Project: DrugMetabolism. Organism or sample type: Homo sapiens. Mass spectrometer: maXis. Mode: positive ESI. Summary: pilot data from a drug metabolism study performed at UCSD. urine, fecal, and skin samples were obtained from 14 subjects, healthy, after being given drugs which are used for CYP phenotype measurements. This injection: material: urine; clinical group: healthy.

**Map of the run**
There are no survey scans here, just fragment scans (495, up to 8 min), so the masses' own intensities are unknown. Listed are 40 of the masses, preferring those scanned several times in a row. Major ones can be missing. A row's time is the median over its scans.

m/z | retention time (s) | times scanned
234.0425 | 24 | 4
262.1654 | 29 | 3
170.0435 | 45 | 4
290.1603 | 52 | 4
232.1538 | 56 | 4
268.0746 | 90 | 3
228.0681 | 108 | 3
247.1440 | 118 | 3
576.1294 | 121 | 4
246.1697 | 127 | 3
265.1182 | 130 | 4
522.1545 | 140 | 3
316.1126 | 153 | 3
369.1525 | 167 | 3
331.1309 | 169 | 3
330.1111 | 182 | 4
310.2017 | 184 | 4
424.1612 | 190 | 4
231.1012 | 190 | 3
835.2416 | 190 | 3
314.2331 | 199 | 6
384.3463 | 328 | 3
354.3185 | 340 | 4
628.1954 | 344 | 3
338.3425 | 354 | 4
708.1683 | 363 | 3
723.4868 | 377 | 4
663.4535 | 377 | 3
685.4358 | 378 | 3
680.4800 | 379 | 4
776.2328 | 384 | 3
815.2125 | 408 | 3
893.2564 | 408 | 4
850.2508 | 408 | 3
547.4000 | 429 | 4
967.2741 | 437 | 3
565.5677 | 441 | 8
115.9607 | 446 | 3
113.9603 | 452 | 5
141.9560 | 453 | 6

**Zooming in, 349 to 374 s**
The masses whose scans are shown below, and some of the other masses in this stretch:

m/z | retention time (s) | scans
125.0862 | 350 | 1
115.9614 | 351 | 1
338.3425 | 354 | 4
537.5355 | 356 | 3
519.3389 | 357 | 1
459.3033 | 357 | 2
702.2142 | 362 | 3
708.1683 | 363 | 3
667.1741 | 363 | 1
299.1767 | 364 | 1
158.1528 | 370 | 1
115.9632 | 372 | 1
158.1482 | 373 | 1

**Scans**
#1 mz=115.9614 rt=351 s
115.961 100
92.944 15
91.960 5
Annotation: Reads as inorganic or metal-containing ion. This scan alone may not settle the call. Estimated probability 0.78.

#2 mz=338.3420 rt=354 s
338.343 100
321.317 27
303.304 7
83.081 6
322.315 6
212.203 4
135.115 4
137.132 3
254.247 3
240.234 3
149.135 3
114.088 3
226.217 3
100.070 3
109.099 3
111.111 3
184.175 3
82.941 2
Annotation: Tentatively the lipid FA 22:1 amide (C22H43NO, [M+H]+). Estimated probability 0.61.
Assigned peaks:
- 338.343 C22H44NO+ precursor
- 321.317 C22H41O+ loss of NH3
- 303.304 C22H39+ loss of H2O + NH3
- 254.247 C16H32NO+ loss of C6H12
- 226.217 C14H28NO+
- 137.132 C10H17+
- 135.115 C10H15+
- 109.099 C8H13+

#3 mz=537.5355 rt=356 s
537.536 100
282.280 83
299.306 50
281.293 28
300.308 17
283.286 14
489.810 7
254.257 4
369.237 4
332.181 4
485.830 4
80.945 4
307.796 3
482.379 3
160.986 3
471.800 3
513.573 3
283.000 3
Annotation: Tentatively N-[2-(hexadecanoylamino)ethyl]hexadecanamide, CCCCCCCCCCCCCCCC(=O)NCCNC(=O)CCCCCCCCCCCCCCC or a related isomer (C34H68N2O2, [M+H]+). Estimated probability 0.63. Likely class: Fatty Acyls.
Assigned peaks:
- 537.536 C34H69N2O2+ precursor
- 299.306 C18H39N2O+
- 282.280 C18H36NO+
- 281.293 C18H37N2+

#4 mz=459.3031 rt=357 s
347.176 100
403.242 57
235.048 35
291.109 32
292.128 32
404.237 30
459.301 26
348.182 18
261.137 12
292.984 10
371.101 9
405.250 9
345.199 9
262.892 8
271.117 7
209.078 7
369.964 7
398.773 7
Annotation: Tentative composition C30H39N2O2+. This scan alone may not settle the call. Estimated probability 0.79.
Assigned peaks:
- 459.301 C30H39N2O2+ precursor
- 405.250 C26H33N2O2+ loss of C4H6
- 347.176 C22H23N2O2+
- 291.109 C18H15N2O2+
- 261.137 C18H17N2+
Possible structures for C30H38N2O2 [M+H]+ (probability):
- Elacestrant, CCNCCc1ccc(CN(CC)c2cc(OC)ccc2C2CCc3cc(O)ccc3C2)cc1, p=0.20
- something else, p=0.80

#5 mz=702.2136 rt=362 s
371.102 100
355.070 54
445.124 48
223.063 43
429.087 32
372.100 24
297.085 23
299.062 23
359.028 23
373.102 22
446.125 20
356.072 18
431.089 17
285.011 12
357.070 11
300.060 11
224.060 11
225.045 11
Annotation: Reads as siloxane background ion. Estimated probability 0.95.

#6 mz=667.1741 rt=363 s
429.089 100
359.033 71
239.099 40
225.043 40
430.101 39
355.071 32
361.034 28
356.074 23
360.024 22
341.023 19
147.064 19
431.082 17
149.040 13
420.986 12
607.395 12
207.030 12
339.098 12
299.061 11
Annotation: Reads as siloxane background ion. This scan alone may not settle the call. Estimated probability 0.93.

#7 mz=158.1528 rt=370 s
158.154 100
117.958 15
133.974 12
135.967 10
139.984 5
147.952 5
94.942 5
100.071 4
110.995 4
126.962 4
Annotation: Tentative composition C9H20NO+. This scan alone may not settle the call.

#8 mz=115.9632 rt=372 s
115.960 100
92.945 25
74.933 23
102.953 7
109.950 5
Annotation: Reads as inorganic or metal-containing ion. This scan alone may not settle the call. Estimated probability 0.78.

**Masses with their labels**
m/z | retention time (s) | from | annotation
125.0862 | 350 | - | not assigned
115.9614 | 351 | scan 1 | probably an inorganic or metal-containing ion
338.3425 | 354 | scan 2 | tentatively FA 22:1 amide, C22H43NO [M+H]+, usually a lab contaminant
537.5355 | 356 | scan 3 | tentatively N-[2-(hexadecanoylamino)ethyl]hexadecanamide or an isomer, C34H68N2O2 [M+H]+, usually a lab contaminant
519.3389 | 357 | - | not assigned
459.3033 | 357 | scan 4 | tentatively C30H39N2O2+
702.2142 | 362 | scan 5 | probably a siloxane background ion
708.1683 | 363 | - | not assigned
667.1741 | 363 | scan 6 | probably a siloxane background ion
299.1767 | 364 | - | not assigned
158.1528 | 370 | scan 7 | tentatively C9H20NO+
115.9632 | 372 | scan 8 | probably an inorganic or metal-containing ion
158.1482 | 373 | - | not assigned